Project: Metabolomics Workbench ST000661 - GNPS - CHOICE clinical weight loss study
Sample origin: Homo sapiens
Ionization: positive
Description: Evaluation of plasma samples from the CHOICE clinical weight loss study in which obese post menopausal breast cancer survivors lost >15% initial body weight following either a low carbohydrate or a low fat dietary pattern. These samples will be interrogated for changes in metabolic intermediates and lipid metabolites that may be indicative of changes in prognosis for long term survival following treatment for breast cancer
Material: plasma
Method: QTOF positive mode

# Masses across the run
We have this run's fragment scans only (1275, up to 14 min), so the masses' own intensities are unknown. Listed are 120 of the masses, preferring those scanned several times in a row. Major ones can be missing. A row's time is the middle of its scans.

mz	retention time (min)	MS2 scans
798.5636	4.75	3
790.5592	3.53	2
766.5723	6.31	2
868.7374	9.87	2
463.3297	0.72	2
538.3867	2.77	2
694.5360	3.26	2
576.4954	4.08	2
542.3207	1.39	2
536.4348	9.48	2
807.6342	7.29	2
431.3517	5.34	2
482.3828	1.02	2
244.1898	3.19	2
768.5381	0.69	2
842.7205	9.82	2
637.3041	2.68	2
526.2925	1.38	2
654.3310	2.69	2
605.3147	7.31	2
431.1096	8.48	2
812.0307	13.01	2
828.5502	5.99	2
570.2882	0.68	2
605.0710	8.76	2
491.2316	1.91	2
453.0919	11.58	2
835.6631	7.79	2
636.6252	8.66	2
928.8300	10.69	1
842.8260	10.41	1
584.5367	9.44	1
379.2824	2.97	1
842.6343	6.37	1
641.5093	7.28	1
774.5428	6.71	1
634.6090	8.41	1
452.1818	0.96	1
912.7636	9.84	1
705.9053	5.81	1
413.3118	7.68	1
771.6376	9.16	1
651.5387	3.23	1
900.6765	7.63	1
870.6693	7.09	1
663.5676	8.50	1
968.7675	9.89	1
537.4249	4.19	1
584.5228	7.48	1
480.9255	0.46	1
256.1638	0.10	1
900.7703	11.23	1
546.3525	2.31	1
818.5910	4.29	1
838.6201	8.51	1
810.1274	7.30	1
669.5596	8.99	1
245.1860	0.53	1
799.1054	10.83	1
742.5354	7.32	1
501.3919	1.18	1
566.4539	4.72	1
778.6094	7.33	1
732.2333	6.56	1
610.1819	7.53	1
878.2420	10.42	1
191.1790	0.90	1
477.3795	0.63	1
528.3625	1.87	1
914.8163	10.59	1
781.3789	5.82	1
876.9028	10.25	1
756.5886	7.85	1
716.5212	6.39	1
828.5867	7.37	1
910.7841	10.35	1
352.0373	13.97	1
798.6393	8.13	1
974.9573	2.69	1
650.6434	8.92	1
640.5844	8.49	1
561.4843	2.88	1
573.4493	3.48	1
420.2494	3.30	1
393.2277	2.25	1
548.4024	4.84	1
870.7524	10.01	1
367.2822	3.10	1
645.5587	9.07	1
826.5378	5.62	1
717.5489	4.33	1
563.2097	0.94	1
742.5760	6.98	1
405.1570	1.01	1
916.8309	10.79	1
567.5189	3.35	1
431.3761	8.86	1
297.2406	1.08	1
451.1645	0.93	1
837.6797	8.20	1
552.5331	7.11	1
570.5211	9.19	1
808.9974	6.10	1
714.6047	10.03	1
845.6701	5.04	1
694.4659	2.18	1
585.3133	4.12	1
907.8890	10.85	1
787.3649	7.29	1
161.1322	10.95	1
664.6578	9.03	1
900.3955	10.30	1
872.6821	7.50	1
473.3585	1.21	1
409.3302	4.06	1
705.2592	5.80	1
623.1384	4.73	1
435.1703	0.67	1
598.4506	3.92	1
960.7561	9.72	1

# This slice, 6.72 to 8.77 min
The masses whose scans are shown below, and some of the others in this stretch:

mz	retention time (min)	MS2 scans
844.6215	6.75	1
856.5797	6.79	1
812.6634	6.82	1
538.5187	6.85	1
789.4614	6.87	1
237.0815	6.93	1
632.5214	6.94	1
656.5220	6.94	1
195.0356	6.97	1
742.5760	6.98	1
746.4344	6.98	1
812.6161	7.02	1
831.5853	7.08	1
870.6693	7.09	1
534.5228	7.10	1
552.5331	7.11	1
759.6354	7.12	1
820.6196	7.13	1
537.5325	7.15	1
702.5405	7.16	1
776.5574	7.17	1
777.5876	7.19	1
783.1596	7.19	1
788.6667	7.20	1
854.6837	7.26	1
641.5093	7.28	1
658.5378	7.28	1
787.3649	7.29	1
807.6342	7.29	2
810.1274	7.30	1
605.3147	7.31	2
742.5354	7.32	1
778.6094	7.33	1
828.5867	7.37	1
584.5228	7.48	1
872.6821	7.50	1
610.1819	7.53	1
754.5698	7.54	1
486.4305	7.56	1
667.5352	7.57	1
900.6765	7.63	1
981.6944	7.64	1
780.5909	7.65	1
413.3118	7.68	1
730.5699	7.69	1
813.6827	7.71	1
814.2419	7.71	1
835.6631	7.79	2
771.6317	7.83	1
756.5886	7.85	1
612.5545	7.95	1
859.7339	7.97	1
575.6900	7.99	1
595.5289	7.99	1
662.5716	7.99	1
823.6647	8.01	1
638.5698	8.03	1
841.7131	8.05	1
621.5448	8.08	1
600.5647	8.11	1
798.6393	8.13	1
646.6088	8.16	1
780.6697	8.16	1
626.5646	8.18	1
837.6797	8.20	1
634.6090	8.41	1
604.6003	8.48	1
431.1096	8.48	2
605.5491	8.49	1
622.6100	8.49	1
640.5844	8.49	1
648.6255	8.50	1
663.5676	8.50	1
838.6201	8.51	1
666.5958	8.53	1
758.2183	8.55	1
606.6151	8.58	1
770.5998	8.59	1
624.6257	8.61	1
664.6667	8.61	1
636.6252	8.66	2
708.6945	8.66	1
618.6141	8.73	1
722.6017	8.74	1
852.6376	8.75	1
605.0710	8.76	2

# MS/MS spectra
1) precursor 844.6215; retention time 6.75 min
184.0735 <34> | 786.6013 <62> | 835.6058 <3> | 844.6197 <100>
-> Best ion formula, uncertain: C48H88NNaO7P+. This scan alone may not settle the call.

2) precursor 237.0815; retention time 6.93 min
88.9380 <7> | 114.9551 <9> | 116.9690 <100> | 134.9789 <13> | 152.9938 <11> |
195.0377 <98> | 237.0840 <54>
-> Reads as inorganic or metal-containing ion. Estimated probability 0.93.

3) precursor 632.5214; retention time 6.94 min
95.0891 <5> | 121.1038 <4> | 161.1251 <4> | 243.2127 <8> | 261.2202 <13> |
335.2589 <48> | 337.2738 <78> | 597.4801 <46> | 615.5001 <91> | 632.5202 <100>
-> Ranked ion formulas (unconfirmed): C39H70NO5+ 0.29.

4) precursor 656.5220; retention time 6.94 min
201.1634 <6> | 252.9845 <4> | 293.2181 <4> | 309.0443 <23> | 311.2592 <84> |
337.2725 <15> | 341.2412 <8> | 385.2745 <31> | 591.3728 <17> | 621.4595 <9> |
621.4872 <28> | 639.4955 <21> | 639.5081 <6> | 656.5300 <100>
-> diacylglycerol; DG 16:1_22:6; C41H66O5; [M+NH4]+.
Peak assignments: 656.5300: C41H70NO5+ precursor | 639.4955: C41H67O5+ | 621.4872: C41H65O4+ | 385.2745: C25H37O3+ | 337.2725: C21H37O3+ | 311.2592: C19H35O3+ | 201.1634: C15H21+

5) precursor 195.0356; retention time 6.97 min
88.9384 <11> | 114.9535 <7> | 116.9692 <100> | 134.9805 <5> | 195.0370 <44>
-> Reads as inorganic or metal-containing ion. Estimated probability 0.80.

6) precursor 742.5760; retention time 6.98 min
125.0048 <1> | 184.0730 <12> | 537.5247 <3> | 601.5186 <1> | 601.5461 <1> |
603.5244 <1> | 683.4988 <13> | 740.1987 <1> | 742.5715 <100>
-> A weak lead: PC O-34:3, C42H80NO7P, [M+H]+. Estimated probability 0.64.
Peak assignments: 742.5715: C42H81NO7P+ precursor | 683.4988: C39H72O7P+ | 601.5186: C39H69O4+ | 537.5247: C35H69O3+ | 184.0730: C5H15NO4P+

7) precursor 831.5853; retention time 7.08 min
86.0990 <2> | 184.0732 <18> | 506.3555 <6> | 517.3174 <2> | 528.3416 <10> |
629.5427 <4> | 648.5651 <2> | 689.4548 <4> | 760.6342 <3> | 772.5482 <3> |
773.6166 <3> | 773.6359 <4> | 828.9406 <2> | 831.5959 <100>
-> A weak lead: PC O-36:5;O3, C44H80NO10P, [M+NH4]+.

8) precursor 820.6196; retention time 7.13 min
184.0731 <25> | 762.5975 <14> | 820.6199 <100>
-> Ion C48H87NO7P+, likely [M+H]+ of C48H86NO7P; structure open. Estimated probability 0.82. Likely class: Glycerophospholipids.
Peak assignments: 820.6199: C48H87NO7P+ precursor | 184.0731: C5H15NO4P+

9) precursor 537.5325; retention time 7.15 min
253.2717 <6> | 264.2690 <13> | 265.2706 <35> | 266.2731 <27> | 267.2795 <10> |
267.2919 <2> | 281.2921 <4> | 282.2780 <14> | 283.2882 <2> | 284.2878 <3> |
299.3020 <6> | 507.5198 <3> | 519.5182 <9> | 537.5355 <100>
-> Best ion formula, uncertain: C34H69N2O2+. Estimated probability 0.52.
Ranked candidates for C34H68N2O2 [M+H]+: N-(1-amino-3-hydroxyoctadec-4-en-2-yl)hexadecanamide, CCCCCCCCCCCCCC=CC(O)C(CN)NC(=O)CCCCCCCCCCCCCCC (0.20) | none of these (0.80)
Peak assignments: 537.5355: C34H69N2O2+ precursor | 282.2780: C18H36NO+ | 267.2795: C17H35N2+ | 264.2690: C18H34N+

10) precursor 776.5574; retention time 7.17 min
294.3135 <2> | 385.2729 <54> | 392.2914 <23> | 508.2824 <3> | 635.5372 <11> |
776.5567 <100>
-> A weak lead: PE O-40:7, C45H78NO7P, [M+H]+. Estimated probability 0.51.
Peak assignments: 776.5567: C45H79NO7P+ precursor | 508.2824: C27H43NO6P+ | 392.2914: C20H43NO4P+

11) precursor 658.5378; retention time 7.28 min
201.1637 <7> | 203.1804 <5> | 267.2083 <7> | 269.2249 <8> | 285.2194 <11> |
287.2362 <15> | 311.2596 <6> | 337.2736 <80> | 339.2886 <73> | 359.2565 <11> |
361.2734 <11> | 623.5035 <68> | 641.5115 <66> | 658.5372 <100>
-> diacylglycerol; DG 38:6; C41H68O5; [M+NH4]+.
Peak assignments: 658.5372: C41H72NO5+ precursor | 641.5115: C41H69O5+ | 623.5035: C41H67O4+ | 361.2734: C23H37O3+ | 359.2565: C23H35O3+ | 339.2886: C21H39O3+ | 337.2736: C21H37O3+ | 311.2596: C19H35O3+ | 287.2362: C20H31O+ | 203.1804: C15H23+ | 201.1637: C15H21+

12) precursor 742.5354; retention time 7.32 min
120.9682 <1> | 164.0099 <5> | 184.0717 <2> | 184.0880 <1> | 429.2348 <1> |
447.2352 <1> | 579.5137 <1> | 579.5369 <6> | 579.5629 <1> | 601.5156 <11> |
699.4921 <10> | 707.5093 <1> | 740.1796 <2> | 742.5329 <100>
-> The ion is C39H78NNaO8P+. Estimated probability 0.97. Likely class: Glycerophospholipids.
Peak assignments: 742.5329: C39H78NNaO8P+ precursor | 699.4921: C37H73NaO8P+ | 601.5156: C37H70NaO4+ | 579.5369: C37H71O4+ | 120.9682: C2H2O4P+

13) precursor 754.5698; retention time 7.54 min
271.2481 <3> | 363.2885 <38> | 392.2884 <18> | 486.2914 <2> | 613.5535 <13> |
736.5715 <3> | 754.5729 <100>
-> The ion is C43H81NO7P+. Estimated probability 1.00. Likely class: Glycerophospholipids.
Peak assignments: 754.5729: C43H81NO7P+ precursor | 613.5535: C41H73O3+ | 363.2885: C23H39O3+

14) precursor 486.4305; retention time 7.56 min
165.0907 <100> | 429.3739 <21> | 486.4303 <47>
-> The ion is C32H56NO2+. Estimated probability 0.98. Likely class: Prenol lipids.
Peak assignments: 486.4303: C32H56NO2+ precursor | 429.3739: C29H49O2+ | 165.0907: C10H13O2+

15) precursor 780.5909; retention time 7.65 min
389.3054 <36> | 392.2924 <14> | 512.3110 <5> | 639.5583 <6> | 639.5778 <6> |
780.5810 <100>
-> C45H82NO7P, [M+H]+: PE O-40:5 or an isomer (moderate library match). Sum composition; the individual chains are not resolved. (ether phosphatidylethanolamine).
Peak assignments: 512.3110: C27H47NO6P+ | 392.2924: C20H43NO4P+ | 389.3054: C25H41O3+

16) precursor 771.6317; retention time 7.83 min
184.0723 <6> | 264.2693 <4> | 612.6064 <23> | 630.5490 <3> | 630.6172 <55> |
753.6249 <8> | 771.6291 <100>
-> Precursor loses H2O to 753.6249, C2H8NO4P to 630.6172.

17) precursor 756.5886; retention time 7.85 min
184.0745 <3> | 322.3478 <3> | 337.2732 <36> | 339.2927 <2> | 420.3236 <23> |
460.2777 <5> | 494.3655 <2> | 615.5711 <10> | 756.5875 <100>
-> The ion is C43H83NO7P+. Estimated probability 1.00. Likely class: Glycerophospholipids.
Peak assignments: 756.5875: C43H83NO7P+ precursor | 615.5711: C41H75O3+ | 420.3236: C22H47NO4P+ | 337.2732: C21H37O3+ | 322.3478: C22H44N+ | 184.0745: C5H15NO4P+

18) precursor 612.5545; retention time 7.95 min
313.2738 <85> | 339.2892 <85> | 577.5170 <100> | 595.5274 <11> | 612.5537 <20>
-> Lipid: DG 16:0_18:1 (C37H70O5, [M+NH4]+).
Peak assignments: 612.5537: C37H74NO5+ precursor | 595.5274: C37H71O5+ | 577.5170: C37H69O4+ | 339.2892: C21H39O3+ | 313.2738: C19H37O3+

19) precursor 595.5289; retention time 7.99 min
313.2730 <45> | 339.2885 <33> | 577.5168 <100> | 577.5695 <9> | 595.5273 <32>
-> Elutes with scan 18, and the two masses fit one molecule, C37H70O5, as [M+NH4]+ there and [M+H]+ here. That would make the ion C37H71O5+.
Peak assignments: 595.5273: C37H71O5+ precursor | 577.5168: C37H69O4+ | 339.2885: C21H39O3+ | 313.2730: C19H37O3+

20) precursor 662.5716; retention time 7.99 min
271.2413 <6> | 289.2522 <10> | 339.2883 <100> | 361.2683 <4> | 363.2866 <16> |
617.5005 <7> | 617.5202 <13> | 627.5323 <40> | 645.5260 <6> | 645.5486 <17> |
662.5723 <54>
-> [M+NH4]+ of DG 18:1_20:3, C41H72O5 (rule-based lipid annotation). Double-bond positions are not determined.
Peak assignments: 662.5723: C41H76NO5+ precursor | 645.5486: C41H73O5+ | 627.5323: C41H71O4+ | 339.2883: C21H39O3+ | 289.2522: C20H33O+ | 271.2413: C20H31+

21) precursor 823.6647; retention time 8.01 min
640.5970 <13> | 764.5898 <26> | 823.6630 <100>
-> Ion C46H93N2NaO6P+, likely [M+Na]+ of C46H93N2O6P; structure open. Estimated probability 0.99. Likely class: Sphingolipids.
Peak assignments: 823.6630: C46H93N2NaO6P+ precursor | 764.5898: C43H84NNaO6P+

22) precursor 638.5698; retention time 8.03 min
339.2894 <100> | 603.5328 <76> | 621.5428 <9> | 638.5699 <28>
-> DG 18:1_18:1, C39H72O5, [M+NH4]+; diacylglycerol by its class-specific fragments. Chain lengths come from the fragments; sn-positions and double-bond positions are open.
Peak assignments: 638.5699: C39H76NO5+ precursor | 621.5428: C39H73O5+ | 603.5328: C39H71O4+ | 339.2894: C21H39O3+

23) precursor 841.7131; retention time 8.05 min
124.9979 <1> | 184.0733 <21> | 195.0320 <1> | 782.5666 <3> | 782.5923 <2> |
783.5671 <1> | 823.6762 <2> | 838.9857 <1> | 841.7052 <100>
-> Level 3: SM 44:2;O2 | C49H97N2O6P | [M+H]+. Sum composition; the individual chains are not resolved.
Peak assignments: 184.0733: C5H15NO4P+ | 124.9979: C4HN2O3+

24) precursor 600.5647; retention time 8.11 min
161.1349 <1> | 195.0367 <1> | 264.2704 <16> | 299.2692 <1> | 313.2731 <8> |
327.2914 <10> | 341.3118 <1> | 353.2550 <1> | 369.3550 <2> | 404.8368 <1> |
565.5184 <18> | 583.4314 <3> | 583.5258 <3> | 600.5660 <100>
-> Best ion formula, uncertain: C38H75NNaO2+. Another ion of the same compound would help confirm this.

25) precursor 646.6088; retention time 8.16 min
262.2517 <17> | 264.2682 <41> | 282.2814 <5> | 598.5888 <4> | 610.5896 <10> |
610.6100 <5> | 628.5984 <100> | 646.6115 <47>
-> Fragments are those of a ceramide. Mass fits Cer 42:3;O2, C42H79NO3, as [M+H]+.
Peak assignments: 646.6115: C42H80NO3+ precursor | 610.5896: C42H76NO+ | 264.2682: C18H34N+ | 262.2517: C18H32N+

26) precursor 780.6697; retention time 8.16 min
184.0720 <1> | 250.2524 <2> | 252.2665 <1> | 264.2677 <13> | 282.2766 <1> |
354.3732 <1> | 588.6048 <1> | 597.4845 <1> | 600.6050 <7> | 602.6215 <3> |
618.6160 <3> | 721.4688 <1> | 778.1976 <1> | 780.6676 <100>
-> The ion is C47H90NO7+. Estimated probability 0.98.
Peak assignments: 780.6676: C47H90NO7+ precursor | 618.6160: C41H80NO2+ | 602.6215: C41H80NO+ | 600.6050: C41H78NO+ | 354.3732: C23H48NO+ | 264.2677: C18H34N+ | 250.2524: C17H32N+

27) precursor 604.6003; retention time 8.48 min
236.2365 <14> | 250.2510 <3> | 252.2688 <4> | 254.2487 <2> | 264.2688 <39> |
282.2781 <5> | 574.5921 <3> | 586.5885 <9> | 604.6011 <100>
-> The ion is C40H78NO2+. Estimated probability 0.99. Likely class: Sphingolipids.
Peak assignments: 604.6011: C40H78NO2+ precursor | 574.5921: C39H76NO+ | 282.2781: C18H36NO+ | 264.2688: C18H34N+ | 254.2487: C16H32NO+ | 252.2688: C17H34N+ | 236.2365: C16H30N+

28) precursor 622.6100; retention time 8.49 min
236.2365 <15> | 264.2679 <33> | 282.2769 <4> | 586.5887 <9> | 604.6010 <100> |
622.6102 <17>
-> Level 3: Cer 40:1;O2 | C40H79NO3 | [M+H]+.
Peak assignments: 622.6102: C40H80NO3+ precursor | 604.6010: C40H78NO2+ | 264.2679: C18H34N+ | 236.2365: C16H30N+

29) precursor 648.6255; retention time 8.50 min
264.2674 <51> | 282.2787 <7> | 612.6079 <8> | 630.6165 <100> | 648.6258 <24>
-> Cer 18:1;O2/24:1, C42H81NO3, [M+H]+; ceramide by its class-specific fragments. Double-bond positions are not determined.
Peak assignments: 648.6258: C42H82NO3+ precursor | 630.6165: C42H80NO2+ | 612.6079: C42H78NO+ | 282.2787: C18H36NO+ | 264.2674: C18H34N+

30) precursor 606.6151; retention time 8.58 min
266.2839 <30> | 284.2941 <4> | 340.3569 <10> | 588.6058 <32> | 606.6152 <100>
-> The ion is C40H80NO2+. Estimated probability 1.00. Likely class: Sphingolipids.
Peak assignments: 606.6152: C40H80NO2+ precursor | 588.6058: C40H78NO+ | 340.3569: C22H46NO+ | 284.2941: C18H38NO+ | 266.2839: C18H36N+

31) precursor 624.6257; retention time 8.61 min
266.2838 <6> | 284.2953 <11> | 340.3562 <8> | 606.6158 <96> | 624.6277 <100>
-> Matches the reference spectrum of Cer 40:0;O2: C40H81NO3, ion [M+H]+. Only the total of carbons and double bonds is known. Compound class: ceramide.
Peak assignments: 624.6277: C40H82NO3+ precursor | 606.6158: C40H80NO2+ | 340.3562: C22H46NO+ | 284.2953: C18H38NO+ | 266.2838: C18H36N+

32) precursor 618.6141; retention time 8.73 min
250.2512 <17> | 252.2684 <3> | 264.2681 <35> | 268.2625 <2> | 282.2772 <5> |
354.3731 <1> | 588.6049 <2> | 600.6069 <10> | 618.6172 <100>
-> The ion is C41H80NO2+. Estimated probability 1.00. Likely class: Sphingolipids.
Peak assignments: 618.6172: C41H80NO2+ precursor | 600.6069: C41H78NO+ | 588.6049: C40H78NO+ | 354.3731: C23H48NO+ | 268.2625: C17H34NO+ | 264.2681: C18H34N+ | 252.2684: C17H34N+

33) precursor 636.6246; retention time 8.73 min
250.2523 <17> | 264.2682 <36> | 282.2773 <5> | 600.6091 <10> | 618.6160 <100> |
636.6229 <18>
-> Fragments are those of a ceramide. Mass fits Cer 41:1;O2, C41H81NO3, as [M+H]+.
Peak assignments: 636.6229: C41H82NO3+ precursor | 618.6160: C41H80NO2+ | 600.6091: C41H78NO+ | 264.2682: C18H34N+ | 250.2523: C17H32N+

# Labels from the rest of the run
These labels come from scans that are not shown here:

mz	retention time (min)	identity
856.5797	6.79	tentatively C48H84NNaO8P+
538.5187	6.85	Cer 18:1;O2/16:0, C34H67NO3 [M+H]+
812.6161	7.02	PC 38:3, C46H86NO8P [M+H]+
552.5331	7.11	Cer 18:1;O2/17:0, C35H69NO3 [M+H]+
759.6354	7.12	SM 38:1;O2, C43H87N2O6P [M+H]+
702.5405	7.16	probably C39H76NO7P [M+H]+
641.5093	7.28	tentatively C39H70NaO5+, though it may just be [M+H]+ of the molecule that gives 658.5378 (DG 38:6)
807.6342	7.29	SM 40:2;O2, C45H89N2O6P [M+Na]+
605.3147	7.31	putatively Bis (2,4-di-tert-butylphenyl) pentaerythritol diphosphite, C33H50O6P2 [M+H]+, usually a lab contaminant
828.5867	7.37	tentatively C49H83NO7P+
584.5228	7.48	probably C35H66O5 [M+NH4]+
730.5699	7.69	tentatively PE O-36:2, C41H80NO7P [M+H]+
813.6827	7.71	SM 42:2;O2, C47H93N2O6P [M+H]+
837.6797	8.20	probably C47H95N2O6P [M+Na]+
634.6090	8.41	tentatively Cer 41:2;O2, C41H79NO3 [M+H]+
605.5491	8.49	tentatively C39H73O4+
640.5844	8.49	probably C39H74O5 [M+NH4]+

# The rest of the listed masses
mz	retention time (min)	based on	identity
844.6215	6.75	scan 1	tentatively C48H88NNaO7P+
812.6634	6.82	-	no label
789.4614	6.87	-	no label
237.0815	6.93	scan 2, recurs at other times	probably an inorganic or metal-containing ion (perhaps background, or a peak's tail)
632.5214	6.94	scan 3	no label
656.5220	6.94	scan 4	DG 16:1_22:6, C41H66O5 [M+NH4]+
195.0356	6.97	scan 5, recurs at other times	probably an inorganic or metal-containing ion (perhaps background, or a peak's tail)
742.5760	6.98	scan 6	tentatively PC O-34:3, C42H80NO7P [M+H]+
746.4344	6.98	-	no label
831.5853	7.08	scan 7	tentatively PC O-36:5;O3, C44H80NO10P [M+NH4]+
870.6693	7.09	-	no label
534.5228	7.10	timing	probably [M+H-H2O]+ of the molecule that gives 552.5331 (Cer 18:1;O2/17:0)
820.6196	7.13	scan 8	probably C48H86NO7P [M+H]+
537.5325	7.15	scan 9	tentatively C34H69N2O2+
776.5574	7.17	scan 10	tentatively PE O-40:7, C45H78NO7P [M+H]+
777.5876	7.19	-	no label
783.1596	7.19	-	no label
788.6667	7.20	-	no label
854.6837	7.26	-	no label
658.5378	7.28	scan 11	DG 38:6, C41H68O5 [M+NH4]+
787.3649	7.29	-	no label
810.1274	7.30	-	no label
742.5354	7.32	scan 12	C39H78NNaO8P+
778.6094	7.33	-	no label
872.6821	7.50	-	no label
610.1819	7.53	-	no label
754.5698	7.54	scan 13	C43H81NO7P+
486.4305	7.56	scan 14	C32H56NO2+
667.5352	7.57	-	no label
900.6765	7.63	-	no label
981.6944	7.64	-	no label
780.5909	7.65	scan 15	tentatively PE O-40:5 or an isomer, C45H82NO7P [M+H]+
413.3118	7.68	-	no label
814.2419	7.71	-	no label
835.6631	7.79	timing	probably [M+Na]+ of the molecule that gives 813.6827 (SM 42:2;O2)
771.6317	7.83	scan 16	no label
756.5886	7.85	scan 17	C43H83NO7P+
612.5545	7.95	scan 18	DG 16:0_18:1, C37H70O5 [M+NH4]+
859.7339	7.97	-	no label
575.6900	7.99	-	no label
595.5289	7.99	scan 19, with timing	probably [M+H]+ of the molecule that gives 612.5545 (DG 16:0_18:1)
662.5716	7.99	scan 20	DG 18:1_20:3, C41H72O5 [M+NH4]+
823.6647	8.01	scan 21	probably C46H93N2O6P [M+Na]+
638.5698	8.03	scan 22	DG 18:1_18:1, C39H72O5 [M+NH4]+
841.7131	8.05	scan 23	SM 44:2;O2, C49H97N2O6P [M+H]+
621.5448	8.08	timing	probably [M+H]+ of the molecule that gives 638.5698 (DG 18:1_18:1)
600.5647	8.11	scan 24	tentatively C38H75NNaO2+
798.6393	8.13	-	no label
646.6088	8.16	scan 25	Cer 42:3;O2, C42H79NO3 [M+H]+
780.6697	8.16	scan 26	C47H90NO7+
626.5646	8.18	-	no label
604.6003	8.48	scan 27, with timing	probably [M+H-H2O]+ of the molecule that gives 622.6100 (Cer 40:1;O2)
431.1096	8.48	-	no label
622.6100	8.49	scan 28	Cer 40:1;O2, C40H79NO3 [M+H]+
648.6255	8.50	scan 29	Cer 18:1;O2/24:1, C42H81NO3 [M+H]+
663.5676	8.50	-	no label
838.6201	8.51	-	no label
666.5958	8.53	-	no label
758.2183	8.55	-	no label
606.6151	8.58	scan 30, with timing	probably [M+H-H2O]+ of the molecule that gives 624.6257 (putatively Cer 40:0;O2)
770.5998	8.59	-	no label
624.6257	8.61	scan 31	putatively Cer 40:0;O2, C40H81NO3 [M+H]+
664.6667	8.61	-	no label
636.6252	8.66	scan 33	Cer 41:1;O2, C41H81NO3 [M+H]+
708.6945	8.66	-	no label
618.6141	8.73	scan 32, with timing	probably [M+H-H2O]+ of the molecule that gives 636.6252 (Cer 41:1;O2)
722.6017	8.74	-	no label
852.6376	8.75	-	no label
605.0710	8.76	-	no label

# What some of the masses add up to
- At 7.11 min, 2 masses probably come from one molecule, Cer 18:1;O2/17:0 (C35H69NO3): 552.5331 [M+H]+ and 534.5228 [M+H-H2O]+.
- At 7.71 min, 2 masses probably come from one molecule, SM 42:2;O2 (C47H93N2O6P): 813.6827 [M+H]+ and 835.6631 [M+Na]+.
- At 7.95 min, 2 masses probably come from one molecule, DG 16:0_18:1 (C37H70O5): 612.5545 [M+NH4]+ and 595.5289 [M+H]+.
- At 8.03 min, 2 masses probably come from one molecule, DG 18:1_18:1 (C39H72O5): 638.5698 [M+NH4]+ and 621.5448 [M+H]+.
- At 8.49 min, 2 masses probably come from one molecule, Cer 40:1;O2 (C40H79NO3): 622.6100 [M+H]+ and 604.6003 [M+H-H2O]+.
- At 8.61 min, 2 masses probably come from one molecule, putatively Cer 40:0;O2 (C40H81NO3): 624.6257 [M+H]+ and 606.6151 [M+H-H2O]+.
- At 8.66 min, 2 masses probably come from one molecule, Cer 41:1;O2 (C41H81NO3): 636.6252 [M+H]+ and 618.6141 [M+H-H2O]+.